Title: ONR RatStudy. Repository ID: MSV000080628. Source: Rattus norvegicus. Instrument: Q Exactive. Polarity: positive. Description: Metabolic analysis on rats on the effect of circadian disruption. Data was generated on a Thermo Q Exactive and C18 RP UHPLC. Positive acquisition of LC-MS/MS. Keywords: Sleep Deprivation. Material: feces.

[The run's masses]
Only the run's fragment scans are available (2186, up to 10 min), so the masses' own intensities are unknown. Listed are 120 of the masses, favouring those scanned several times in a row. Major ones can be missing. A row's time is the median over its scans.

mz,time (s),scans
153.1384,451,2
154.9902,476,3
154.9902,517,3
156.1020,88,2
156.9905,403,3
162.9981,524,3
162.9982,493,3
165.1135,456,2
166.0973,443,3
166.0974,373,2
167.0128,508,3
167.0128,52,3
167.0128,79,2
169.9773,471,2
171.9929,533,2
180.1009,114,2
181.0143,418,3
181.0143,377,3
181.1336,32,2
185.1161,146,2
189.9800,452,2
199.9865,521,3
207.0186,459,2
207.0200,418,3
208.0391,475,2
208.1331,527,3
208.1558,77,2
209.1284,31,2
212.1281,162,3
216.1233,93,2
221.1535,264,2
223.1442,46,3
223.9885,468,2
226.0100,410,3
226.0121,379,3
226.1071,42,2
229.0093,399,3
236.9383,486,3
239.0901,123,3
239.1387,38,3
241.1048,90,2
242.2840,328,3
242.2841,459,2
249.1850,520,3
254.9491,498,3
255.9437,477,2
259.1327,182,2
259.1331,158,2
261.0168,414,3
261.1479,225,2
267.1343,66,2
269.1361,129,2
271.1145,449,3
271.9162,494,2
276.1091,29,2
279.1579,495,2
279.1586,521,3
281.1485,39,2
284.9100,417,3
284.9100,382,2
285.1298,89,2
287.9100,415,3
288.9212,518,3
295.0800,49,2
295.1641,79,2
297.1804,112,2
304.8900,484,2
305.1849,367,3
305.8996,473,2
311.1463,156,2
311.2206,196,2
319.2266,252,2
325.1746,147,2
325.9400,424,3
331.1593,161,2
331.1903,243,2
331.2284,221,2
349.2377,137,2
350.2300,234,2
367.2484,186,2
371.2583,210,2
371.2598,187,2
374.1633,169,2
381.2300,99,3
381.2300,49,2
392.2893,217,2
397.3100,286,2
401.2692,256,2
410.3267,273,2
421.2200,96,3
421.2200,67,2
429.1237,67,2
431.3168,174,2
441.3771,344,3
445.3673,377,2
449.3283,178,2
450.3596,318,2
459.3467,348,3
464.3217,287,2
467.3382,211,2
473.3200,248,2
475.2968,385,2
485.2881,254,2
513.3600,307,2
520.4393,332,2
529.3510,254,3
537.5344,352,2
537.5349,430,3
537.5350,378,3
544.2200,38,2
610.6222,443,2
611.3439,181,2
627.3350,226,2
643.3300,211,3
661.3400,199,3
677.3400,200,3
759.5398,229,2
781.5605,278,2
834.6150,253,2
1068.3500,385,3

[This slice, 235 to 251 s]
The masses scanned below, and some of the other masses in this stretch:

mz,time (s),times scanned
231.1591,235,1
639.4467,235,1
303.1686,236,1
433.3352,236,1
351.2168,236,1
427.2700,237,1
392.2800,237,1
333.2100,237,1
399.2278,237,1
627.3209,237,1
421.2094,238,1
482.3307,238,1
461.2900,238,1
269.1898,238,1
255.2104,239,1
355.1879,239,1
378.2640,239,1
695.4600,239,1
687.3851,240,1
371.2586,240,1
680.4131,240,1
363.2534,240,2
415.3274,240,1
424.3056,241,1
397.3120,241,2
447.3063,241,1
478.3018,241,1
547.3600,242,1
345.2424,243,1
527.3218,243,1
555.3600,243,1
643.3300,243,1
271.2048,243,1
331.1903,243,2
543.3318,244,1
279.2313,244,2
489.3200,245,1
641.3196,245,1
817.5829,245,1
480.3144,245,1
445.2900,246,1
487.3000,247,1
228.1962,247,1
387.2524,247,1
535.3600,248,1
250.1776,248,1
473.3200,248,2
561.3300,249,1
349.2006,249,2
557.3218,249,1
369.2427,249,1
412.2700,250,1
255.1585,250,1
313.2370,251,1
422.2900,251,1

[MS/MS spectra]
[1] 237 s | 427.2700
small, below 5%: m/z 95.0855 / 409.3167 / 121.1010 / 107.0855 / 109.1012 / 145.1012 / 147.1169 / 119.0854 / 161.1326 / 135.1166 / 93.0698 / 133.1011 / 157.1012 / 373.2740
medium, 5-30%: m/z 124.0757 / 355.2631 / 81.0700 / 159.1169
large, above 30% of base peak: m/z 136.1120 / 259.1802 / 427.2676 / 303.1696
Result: Low-mass fragments fit 159.1169 C12H15+, 136.1120 C9H14N+, 81.0700 C6H9+. Tentative formulas, best first: C24H35N4O3+, score 0.36.

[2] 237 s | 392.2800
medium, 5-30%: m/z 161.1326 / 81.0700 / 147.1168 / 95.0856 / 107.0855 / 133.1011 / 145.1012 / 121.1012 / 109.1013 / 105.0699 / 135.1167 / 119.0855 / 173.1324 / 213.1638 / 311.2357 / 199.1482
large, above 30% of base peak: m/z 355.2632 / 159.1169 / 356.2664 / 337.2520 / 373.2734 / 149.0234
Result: Tentative composition C23H38NO4+. Another ion of the same compound would help confirm this. (p = 0.54).
Peaks:
311.2357 C22H31O+
213.1638 C16H21+
199.1482 C15H19+
173.1324 C13H17+
161.1326 C12H17+
159.1169 C12H15+
149.0234 C8H5O3+
147.1168 C11H15+
145.1012 C11H13+
135.1167 C10H15+
119.0855 C9H11+
109.1013 C8H13+
107.0855 C8H11+
105.0699 C8H9+
95.0856 C7H11+
81.0700 C6H9+

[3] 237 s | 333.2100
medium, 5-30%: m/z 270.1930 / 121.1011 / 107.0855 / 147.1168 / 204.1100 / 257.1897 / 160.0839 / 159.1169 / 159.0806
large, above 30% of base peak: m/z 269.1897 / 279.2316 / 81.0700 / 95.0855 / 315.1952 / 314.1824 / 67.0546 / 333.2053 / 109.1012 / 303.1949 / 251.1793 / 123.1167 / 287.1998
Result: Low-mass fragments fit 159.1169 C12H15+, 147.1168 C11H15+, 123.1167 C9H15+, 109.1012 C8H13+, 107.0855 C8H11+, 95.0855 C7H11+, 81.0700 C6H9+, 67.0546 C5H7+.

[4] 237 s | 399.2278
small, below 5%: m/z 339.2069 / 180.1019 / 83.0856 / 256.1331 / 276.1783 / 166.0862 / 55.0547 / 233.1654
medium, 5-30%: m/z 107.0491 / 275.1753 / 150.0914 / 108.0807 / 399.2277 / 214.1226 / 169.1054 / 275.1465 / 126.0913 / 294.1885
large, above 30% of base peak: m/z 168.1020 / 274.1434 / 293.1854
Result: C23H31N2O4+; most likely C23H30N2O4 as [M+H]+. No structure assigned. (p = 0.84).
Peaks:
399.2277 precursor
339.2069 C21H27N2O2+
293.1854 C16H25N2O3+
275.1753 C16H23N2O2+
274.1434 C16H20NO3+
214.1226 C14H16NO+
180.1019 C10H14NO2+
168.1020 C9H14NO2+
150.0914 C9H12NO+
126.0913 C7H12NO+
108.0807 C7H10N+
107.0491 C7H7O+
83.0856 C6H11+

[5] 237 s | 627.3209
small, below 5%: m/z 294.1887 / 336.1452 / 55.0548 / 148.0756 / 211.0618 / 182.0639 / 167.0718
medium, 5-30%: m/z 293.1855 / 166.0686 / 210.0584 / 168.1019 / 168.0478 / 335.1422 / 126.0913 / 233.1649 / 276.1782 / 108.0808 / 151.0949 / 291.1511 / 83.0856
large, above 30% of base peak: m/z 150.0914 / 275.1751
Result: Tentative composition C33H47N4O6S+. (p = 0.81).
Peaks:
293.1855 C16H25N2O3+
275.1751 C16H23N2O2+
233.1649 C14H21N2O+
210.0584 C10H12NO2S+
168.1019 C9H14NO2+
168.0478 C8H10NOS+
166.0686 C9H12NS+
150.0914 C9H12NO+
126.0913 C7H12NO+
108.0808 C7H10N+
83.0856 C6H11+

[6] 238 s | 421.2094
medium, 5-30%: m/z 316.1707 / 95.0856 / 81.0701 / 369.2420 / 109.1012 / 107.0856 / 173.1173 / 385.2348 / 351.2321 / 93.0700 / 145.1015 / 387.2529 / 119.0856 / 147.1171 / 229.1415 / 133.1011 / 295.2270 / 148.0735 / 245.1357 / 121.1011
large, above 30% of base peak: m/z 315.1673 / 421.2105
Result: Comes out with scan 4, and together they fit one molecule, C23H30N2O4, as [M+H]+ there and [M+Na]+ here. So this ion is probably C23H30N2NaO4+.
Peaks:
421.2105 precursor
315.1673 C16H24N2NaO3+
229.1415 C10H22NaO4+
173.1173 C9H17O3+
148.0735 C7H11NNaO+
147.1171 C11H15+
145.1015 C11H13+
119.0856 C9H11+
109.1012 C8H13+
107.0856 C8H11+
95.0856 C7H11+
93.0700 C7H9+
81.0701 C6H9+

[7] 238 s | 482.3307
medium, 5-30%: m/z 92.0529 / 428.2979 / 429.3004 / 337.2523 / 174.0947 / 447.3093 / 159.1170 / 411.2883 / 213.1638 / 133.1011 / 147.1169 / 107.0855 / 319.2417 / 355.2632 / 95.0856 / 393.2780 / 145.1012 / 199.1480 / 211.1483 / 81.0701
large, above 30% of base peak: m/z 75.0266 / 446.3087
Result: [M+H]+ of C27H47NO4S; best candidate, uncertain: CSCCNC(=O)CCC(C)C1CCC2C3C(O)C(O)C4CC(O)CCC4(C)C3CCC12C. (p = 0.54). Class: Steroids and steroid derivatives.
Peaks:
446.3087 C27H44NO2S+
429.3004 C24H45O4S+
428.2979 C27H42NOS+
355.2632 C24H35O2+
337.2523 C24H33O+
319.2417 C24H31+
213.1638 C16H21+
211.1483 C16H19+
199.1480 C15H19+
174.0947 C8H16NOS+
159.1170 C12H15+
147.1169 C11H15+
145.1012 C11H13+
107.0855 C8H11+
95.0856 C7H11+
92.0529 C3H10NS+
81.0701 C6H9+
75.0266 C3H7S+
Candidates for C27H47NO4S [M+H]+, with the chance of each:
0.54 CSCCNC(=O)CCC(C)C1CCC2C3C(O)C(O)C4CC(O)CCC4(C)C3CCC12C
0.17 CSCCNC(=O)CCC(C)C1CCC2C3C(O)CC4CC(O)CCC4(C)C3CC(O)C12C
0.29 none of these

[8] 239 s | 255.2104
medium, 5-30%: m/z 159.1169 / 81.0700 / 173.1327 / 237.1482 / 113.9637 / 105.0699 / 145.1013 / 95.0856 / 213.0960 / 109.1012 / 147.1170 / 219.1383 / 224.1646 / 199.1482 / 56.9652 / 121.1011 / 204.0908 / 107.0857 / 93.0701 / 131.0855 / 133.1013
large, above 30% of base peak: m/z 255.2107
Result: Tentative composition C19H27+. (p = 0.88).
Peaks:
255.2107 precursor
199.1482 C15H19+
173.1327 C13H17+
159.1169 C12H15+
147.1170 C11H15+
145.1013 C11H13+
131.0855 C10H11+
109.1012 C8H13+
107.0857 C8H11+
105.0699 C8H9+
95.0856 C7H11+
93.0701 C7H9+
81.0700 C6H9+

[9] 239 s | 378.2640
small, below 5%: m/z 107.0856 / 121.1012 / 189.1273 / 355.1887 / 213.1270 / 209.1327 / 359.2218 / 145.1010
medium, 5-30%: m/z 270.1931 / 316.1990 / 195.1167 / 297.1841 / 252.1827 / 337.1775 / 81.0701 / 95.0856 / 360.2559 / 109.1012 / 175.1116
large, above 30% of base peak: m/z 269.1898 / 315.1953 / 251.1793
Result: C22H36NO4+; most likely C22H32O4 as [M+NH4]+. No structure assigned. (p = 0.85). Class: Prenol lipids.
Peaks:
360.2559 C22H34NO3+
315.1953 C20H27O3+
297.1841 C20H25O2+
269.1898 C19H25O+
251.1793 C19H23+
195.1167 C15H15+
189.1273 C13H17O+
175.1116 C12H15O+
109.1012 C8H13+
107.0856 C8H11+
95.0856 C7H11+
81.0701 C6H9+

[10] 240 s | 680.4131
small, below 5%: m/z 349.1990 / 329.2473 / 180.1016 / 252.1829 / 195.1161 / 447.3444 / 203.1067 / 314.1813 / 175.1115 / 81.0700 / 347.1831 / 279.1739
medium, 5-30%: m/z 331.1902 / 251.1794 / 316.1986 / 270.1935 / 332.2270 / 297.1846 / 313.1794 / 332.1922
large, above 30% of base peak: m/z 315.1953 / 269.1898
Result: Tentative composition C40H58NO8+. (p = 0.56).
Peaks:
349.1990 C20H29O5+
331.1902 C20H27O4+
329.2473 C22H33O2+
315.1953 C20H27O3+
313.1794 C20H25O3+
297.1846 C20H25O2+
269.1898 C19H25O+
251.1794 C19H23+
180.1016 C10H14NO2+

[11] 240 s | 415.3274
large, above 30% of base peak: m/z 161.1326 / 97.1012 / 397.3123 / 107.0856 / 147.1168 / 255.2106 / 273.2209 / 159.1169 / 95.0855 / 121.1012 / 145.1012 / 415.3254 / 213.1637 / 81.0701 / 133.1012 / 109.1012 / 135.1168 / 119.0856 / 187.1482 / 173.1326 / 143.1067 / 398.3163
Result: Low-mass fragments fit 173.1326 C13H17+, 161.1326 C12H17+, 159.1169 C12H15+, 147.1168 C11H15+, 145.1012 C11H13+, 135.1168 C10H15+, 119.0856 C9H11+, 109.1012 C8H13+, 107.0856 C8H11+, 97.1012 C7H13+, 95.0855 C7H11+, 81.0701 C6H9+.

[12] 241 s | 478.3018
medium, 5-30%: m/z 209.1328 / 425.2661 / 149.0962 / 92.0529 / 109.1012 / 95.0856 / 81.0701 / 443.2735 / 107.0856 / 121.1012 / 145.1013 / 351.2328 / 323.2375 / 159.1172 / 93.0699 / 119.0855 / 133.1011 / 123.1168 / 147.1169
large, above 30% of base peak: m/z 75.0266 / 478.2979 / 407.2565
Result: C27H44NO4S+; most likely C27H43NO4S as [M+H]+. No structure assigned. (p = 0.84).
Peaks:
478.2979 precursor
323.2375 C23H31O+
209.1328 C16H17+
159.1172 C12H15+
149.0962 C10H13O+
147.1169 C11H15+
145.1013 C11H13+
123.1168 C9H15+
119.0855 C9H11+
109.1012 C8H13+
107.0856 C8H11+
95.0856 C7H11+
93.0699 C7H9+
92.0529 C3H10NS+
81.0701 C6H9+
75.0266 C3H7S+
Candidates for C27H43NO4S [M+H]+, with the chance of each:
0.15 CSCCNC(=O)CCC(C)C1CCC2C3C(=O)CC4CC(O)CCC4(C)C3CC(=O)C12C (in silico)
0.03 CSCCNC(=O)CCC(C)C1CCC2C3C(=O)C(=O)C4CC(O)CCC4(C)C3CCC12C (in silico)
0.82 none of these

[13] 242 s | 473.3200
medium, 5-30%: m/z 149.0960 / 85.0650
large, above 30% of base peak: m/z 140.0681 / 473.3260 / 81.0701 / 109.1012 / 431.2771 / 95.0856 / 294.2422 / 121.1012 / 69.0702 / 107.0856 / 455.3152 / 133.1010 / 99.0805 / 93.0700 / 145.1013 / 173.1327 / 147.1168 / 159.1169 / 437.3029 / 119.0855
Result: C27H46NaO5+; most likely C27H46O5 as [M+Na]+. No structure assigned. (p = 0.72).
Peaks:
473.3260 precursor
455.3152 C27H44NaO4+
431.2771 C24H40NaO5+
173.1327 C13H17+
159.1169 C12H15+
149.0960 C10H13O+
147.1168 C11H15+
145.1013 C11H13+
119.0855 C9H11+
109.1012 C8H13+
107.0856 C8H11+
99.0805 C6H11O+
95.0856 C7H11+
93.0700 C7H9+
85.0650 C5H9O+
81.0701 C6H9+
69.0702 C5H9+
Candidates for C27H46O5 [M+Na]+, with the chance of each:
0.14 CC(C)OC(=O)CCC(C)C1CCC2C3C(O)C(O)C4CC(O)CCC4(C)C3CCC12C
0.03 CCCOC(=O)CCC(C)C1CCC2C3C(O)CC4CC(O)CCC4(C)C3CC(O)C12C
0.83 none of these

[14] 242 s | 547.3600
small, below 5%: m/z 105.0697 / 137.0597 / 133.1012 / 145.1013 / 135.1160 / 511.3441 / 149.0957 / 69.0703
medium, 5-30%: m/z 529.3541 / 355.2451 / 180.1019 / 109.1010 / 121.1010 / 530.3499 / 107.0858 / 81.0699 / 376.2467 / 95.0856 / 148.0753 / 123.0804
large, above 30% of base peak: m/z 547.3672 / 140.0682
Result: Low-mass fragments fit 145.1013 C11H13+, 109.1010 C8H13+, 107.0858 C8H11+, 105.0697 C8H9+, 95.0856 C7H11+, 81.0699 C6H9+, 69.0703 C5H9+.

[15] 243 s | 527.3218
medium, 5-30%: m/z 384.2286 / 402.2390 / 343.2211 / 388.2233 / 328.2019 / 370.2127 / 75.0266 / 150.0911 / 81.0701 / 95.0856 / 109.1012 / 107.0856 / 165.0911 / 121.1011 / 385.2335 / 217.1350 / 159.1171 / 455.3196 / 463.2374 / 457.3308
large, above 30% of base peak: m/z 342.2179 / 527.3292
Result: Low-mass fragments fit 159.1171 C12H15+, 109.1012 C8H13+, 107.0856 C8H11+, 95.0856 C7H11+, 81.0701 C6H9+.

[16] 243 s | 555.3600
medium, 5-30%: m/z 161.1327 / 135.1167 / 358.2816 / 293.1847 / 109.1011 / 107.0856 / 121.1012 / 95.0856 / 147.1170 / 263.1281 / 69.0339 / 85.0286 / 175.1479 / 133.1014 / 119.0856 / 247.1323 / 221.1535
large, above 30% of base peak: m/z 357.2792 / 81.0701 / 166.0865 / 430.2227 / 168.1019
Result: Low-mass fragments fit 161.1327 C12H17+, 147.1170 C11H15+, 135.1167 C10H15+, 119.0856 C9H11+, 109.1011 C8H13+, 107.0856 C8H11+, 95.0856 C7H11+, 85.0286 C4H5O2+, 81.0701 C6H9+. Tentative formulas, best first: C27H52N2NaO8+, score 0.14.

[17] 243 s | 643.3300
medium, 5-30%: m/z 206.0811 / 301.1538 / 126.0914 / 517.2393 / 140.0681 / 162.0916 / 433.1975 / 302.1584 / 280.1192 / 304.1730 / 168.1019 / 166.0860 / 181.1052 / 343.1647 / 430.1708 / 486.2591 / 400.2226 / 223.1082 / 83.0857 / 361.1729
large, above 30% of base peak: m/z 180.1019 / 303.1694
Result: Tentative composition C28H47N6O11+. This spectrum alone may not be enough to confirm it. (p = 0.60).
Peaks:
517.2393 C23H37N2O11+
433.1975 C22H29N2O7+
430.1708 C19H28NO10+
400.2226 C22H30N3O4+
303.1694 C17H23N2O3+
301.1538 C17H21N2O3+
223.1082 C11H15N2O3+
206.0811 C11H12NO3+
180.1019 C10H14NO2+
168.1019 C9H14NO2+
166.0860 C9H12NO2+
162.0916 C10H12NO+
140.0681 C5H8N4O+•
126.0914 C7H12NO+
83.0857 C6H11+

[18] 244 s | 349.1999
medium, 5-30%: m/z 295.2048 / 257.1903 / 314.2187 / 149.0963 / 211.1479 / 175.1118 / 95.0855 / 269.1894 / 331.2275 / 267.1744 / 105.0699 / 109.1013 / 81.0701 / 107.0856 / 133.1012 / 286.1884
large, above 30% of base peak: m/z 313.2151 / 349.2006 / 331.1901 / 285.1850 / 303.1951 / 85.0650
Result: C20H29O5+; most likely C20H28O5 as [M+H]+. No structure assigned. (p = 0.78).
Peaks:
349.2006 precursor
331.1901 C20H27O4+
303.1951 C19H27O3+
285.1850 C19H25O2+
269.1894 C19H25O+
267.1744 C19H23O+
257.1903 C18H25O+
211.1479 C16H19+
175.1118 C12H15O+
149.0963 C10H13O+
109.1013 C8H13+
107.0856 C8H11+
105.0699 C8H9+
95.0855 C7H11+
85.0650 C5H9O+
81.0701 C6H9+

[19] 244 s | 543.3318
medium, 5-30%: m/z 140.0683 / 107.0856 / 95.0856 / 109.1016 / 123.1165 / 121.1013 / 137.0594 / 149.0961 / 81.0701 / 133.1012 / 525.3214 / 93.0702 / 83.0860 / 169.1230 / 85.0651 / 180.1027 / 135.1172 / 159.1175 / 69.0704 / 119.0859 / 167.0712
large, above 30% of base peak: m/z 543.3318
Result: C32H47O7+; most likely C32H46O7 as [M+H]+. No structure assigned. (p = 0.76).
Peaks:
543.3318 precursor
525.3214 C32H45O6+
169.1230 C10H17O2+
167.0712 C9H11O3+
159.1175 C12H15+
149.0961 C10H13O+
137.0594 C8H9O2+
135.1172 C10H15+
123.1165 C9H15+
119.0859 C9H11+
109.1016 C8H13+
107.0856 C8H11+
95.0856 C7H11+
93.0702 C7H9+
85.0651 C5H9O+
83.0860 C6H11+
81.0701 C6H9+
69.0704 C5H9+
Candidates for C32H46O7 [M+H]+, with the chance of each:
0.33 CC1(C(=O)O)CCC2(C)CCC3(C)C(=CC(=O)C4C5(C)CCC(OC(=O)C(=O)O)C(C)(C)C5CCC43C)C2C1
0.07 CC(=O)OC1CCC2(C)C(CCC3(C)C2C(=O)C=C2C4CC(C)(C(=O)O)CCC4(C)CCC23C)C1(C)C(=O)O
0.05 CC(=O)OC1C2C3=CC(=O)C4C5(C)CCCC(C)(C(=O)O)C5CCC4(C)C3(C)CCC2(C)CCC1(C)C(=O)O
0.55 none of these

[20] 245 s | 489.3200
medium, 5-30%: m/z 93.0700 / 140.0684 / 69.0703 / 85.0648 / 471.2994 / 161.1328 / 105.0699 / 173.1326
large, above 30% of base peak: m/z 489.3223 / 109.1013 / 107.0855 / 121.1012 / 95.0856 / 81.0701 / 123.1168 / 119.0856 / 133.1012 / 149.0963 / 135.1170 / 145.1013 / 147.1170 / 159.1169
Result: C27H46NaO6+; most likely C27H46O6 as [M+Na]+. No structure assigned. (p = 0.76).
Peaks:
489.3223 precursor
173.1326 C13H17+
161.1328 C12H17+
159.1169 C12H15+
149.0963 C10H13O+
147.1170 C11H15+
145.1013 C11H13+
135.1170 C10H15+
123.1168 C9H15+
119.0856 C9H11+
109.1013 C8H13+
107.0855 C8H11+
105.0699 C8H9+
95.0856 C7H11+
93.0700 C7H9+
85.0648 C5H9O+
81.0701 C6H9+
69.0703 C5H9+

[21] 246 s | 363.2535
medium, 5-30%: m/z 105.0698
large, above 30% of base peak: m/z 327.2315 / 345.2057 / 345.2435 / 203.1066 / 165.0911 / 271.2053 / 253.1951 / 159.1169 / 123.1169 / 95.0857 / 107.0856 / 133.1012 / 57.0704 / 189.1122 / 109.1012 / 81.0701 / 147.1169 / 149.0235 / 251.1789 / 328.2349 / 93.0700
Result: C22H35O4+; most likely C22H34O4 as [M+H]+. No structure assigned. (p = 0.84). Class: Steroids and steroid derivatives.
Peaks:
345.2435 C22H33O3+
327.2315 C22H31O2+
271.2053 C19H27O+
253.1951 C19H25+
251.1789 C19H23+
203.1066 C13H15O2+
189.1122 C9H17O4+
165.0911 C10H13O2+
159.1169 C12H15+
149.0235 C8H5O3+
147.1169 C11H15+
123.1169 C9H15+
109.1012 C8H13+
107.0856 C8H11+
105.0698 C8H9+
95.0857 C7H11+
93.0700 C7H9+
81.0701 C6H9+
57.0704 C4H9+
Candidates for C22H34O4 [M+H]+, with the chance of each:
0.07 CC(C(=O)O)C1CCC2C3CCC4CC(O)CCC4(C)C3C(=O)CC12C
0.03 CC1C(=O)OC2CC3C4CCC5CC(O)C(O)CC5(C)C4CCC3(C)C21
0.90 none of these

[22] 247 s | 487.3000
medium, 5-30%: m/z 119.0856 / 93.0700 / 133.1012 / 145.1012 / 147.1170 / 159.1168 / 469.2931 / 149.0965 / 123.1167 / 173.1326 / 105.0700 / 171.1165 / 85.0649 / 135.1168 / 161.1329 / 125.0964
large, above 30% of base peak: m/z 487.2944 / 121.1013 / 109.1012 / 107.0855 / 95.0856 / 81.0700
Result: Low-mass fragments fit 173.1326 C13H17+, 171.1165 C13H15+, 161.1329 C12H17+, 159.1168 C12H15+, 147.1170 C11H15+, 145.1012 C11H13+, 135.1168 C10H15+, 123.1167 C9H15+, 119.0856 C9H11+, 109.1012 C8H13+, 107.0855 C8H11+, 105.0700 C8H9+, 95.0856 C7H11+, 93.0700 C7H9+, 81.0700 C6H9+. Tentative formulas, best first: C24H43N2O8+, score 0.45; C36H39O+, score 0.41.

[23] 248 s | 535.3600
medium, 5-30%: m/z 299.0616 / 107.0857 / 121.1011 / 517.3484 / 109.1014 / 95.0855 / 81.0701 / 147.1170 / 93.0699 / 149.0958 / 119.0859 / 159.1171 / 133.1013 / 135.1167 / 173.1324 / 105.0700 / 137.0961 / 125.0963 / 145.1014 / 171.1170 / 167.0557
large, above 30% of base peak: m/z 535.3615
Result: Precursor loses H2O to 517.3484. Low-mass fragments fit 173.1324 C13H17+, 171.1170 C13H15+, 159.1171 C12H15+, 147.1170 C11H15+, 145.1014 C11H13+, 135.1167 C10H15+, 119.0859 C9H11+, 109.1014 C8H13+, 107.0857 C8H11+, 105.0700 C8H9+, 95.0855 C7H11+, 93.0699 C7H9+, 81.0701 C6H9+.

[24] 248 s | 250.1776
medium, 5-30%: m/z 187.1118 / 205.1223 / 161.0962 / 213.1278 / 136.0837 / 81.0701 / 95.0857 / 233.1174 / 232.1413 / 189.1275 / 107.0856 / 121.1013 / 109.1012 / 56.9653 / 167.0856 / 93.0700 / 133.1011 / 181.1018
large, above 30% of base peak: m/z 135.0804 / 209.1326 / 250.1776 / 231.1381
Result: Ion formula C13H25NNaO2+; adduct and structure open. Another ion of the same compound would help confirm this. Some main peaks are unassigned, so the spectrum may be mixed.

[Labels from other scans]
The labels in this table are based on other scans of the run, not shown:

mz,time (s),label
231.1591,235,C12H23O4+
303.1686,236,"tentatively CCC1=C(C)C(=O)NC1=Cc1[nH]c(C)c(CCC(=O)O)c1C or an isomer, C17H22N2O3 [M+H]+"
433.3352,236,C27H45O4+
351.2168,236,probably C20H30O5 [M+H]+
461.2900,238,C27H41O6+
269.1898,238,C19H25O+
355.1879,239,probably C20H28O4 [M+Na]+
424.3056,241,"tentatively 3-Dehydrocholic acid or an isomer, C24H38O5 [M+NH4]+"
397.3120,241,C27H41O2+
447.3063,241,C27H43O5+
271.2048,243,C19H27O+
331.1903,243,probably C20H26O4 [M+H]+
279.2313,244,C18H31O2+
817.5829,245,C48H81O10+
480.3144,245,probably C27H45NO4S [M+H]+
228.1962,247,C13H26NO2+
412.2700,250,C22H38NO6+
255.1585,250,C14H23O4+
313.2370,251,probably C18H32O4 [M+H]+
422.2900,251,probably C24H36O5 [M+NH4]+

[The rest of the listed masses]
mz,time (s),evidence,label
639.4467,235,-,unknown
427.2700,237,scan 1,unknown
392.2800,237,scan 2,tentatively C23H38NO4+
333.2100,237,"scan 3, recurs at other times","unknown (perhaps background, or a peak's tail)"
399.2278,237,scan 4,probably C23H30N2O4 [M+H]+
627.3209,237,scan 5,tentatively C33H47N4O6S+
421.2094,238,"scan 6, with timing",probably [M+Na]+ of the molecule that gives 399.2278 (C23H30N2O4)
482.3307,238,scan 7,"tentatively CSCCNC(=O)CCC(C)C1CCC2C3C(O)C(O)C4CC(O)CCC4(C)C3CCC12C, C27H47NO4S [M+H]+"
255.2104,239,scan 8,tentatively C19H27+
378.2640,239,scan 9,probably C22H32O4 [M+NH4]+
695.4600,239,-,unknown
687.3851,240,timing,probably [2M+Na]+ of the molecule that gives 355.1879 (C20H28O4)
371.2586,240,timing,probably [M+H-2H2O]+ of the molecule that gives 424.3056 (tentatively 3-Dehydrocholic acid or an isomer)
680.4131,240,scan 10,tentatively C40H58NO8+
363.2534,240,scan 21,probably C22H34O4 [M+H]+
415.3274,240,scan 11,unknown
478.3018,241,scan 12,probably C27H43NO4S [M+H]+
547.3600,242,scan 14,unknown
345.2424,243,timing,probably [M+H-H2O]+ of the molecule that gives 363.2534 (C22H34O4)
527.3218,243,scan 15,unknown
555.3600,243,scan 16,unknown
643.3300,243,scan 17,tentatively C28H47N6O11+
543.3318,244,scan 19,probably C32H46O7 [M+H]+
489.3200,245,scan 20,probably C27H46O6 [M+Na]+
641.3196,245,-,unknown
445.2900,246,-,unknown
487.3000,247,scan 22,unknown
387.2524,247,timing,probably [M+H-H2O]+ of the molecule that gives 422.2900 (C24H36O5)
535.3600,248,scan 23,unknown
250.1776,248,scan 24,probably C13H25NNaO2+ (the spectrum may be mixed)
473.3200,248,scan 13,probably C27H46O5 [M+Na]+
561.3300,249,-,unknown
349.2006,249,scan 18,probably C20H28O5 [M+H]+
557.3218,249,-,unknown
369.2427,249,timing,probably [M+H-2H2O]+ of the molecule that gives 422.2900 (C24H36O5)

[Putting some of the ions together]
- At 237 s, 2 masses probably come from one molecule, C23H30N2O4: 399.2278 [M+H]+ and 421.2094 [M+Na]+.
- At 239 s, 2 masses probably come from one molecule, C20H28O4: 355.1879 [M+Na]+ and 687.3851 [2M+Na]+.
- At 240 s, 2 masses probably come from one molecule, C22H34O4: 363.2534 [M+H]+ and 345.2424 [M+H-H2O]+.
- At 241 s, 2 masses probably come from one molecule, tentatively 3-Dehydrocholic acid or an isomer (C24H38O5): 424.3056 [M+NH4]+ and 371.2586 [M+H-2H2O]+.
- At 251 s, 3 masses probably come from one molecule, C24H36O5: 422.2900 [M+NH4]+, 387.2524 [M+H-H2O]+ and 369.2427 [M+H-2H2O]+.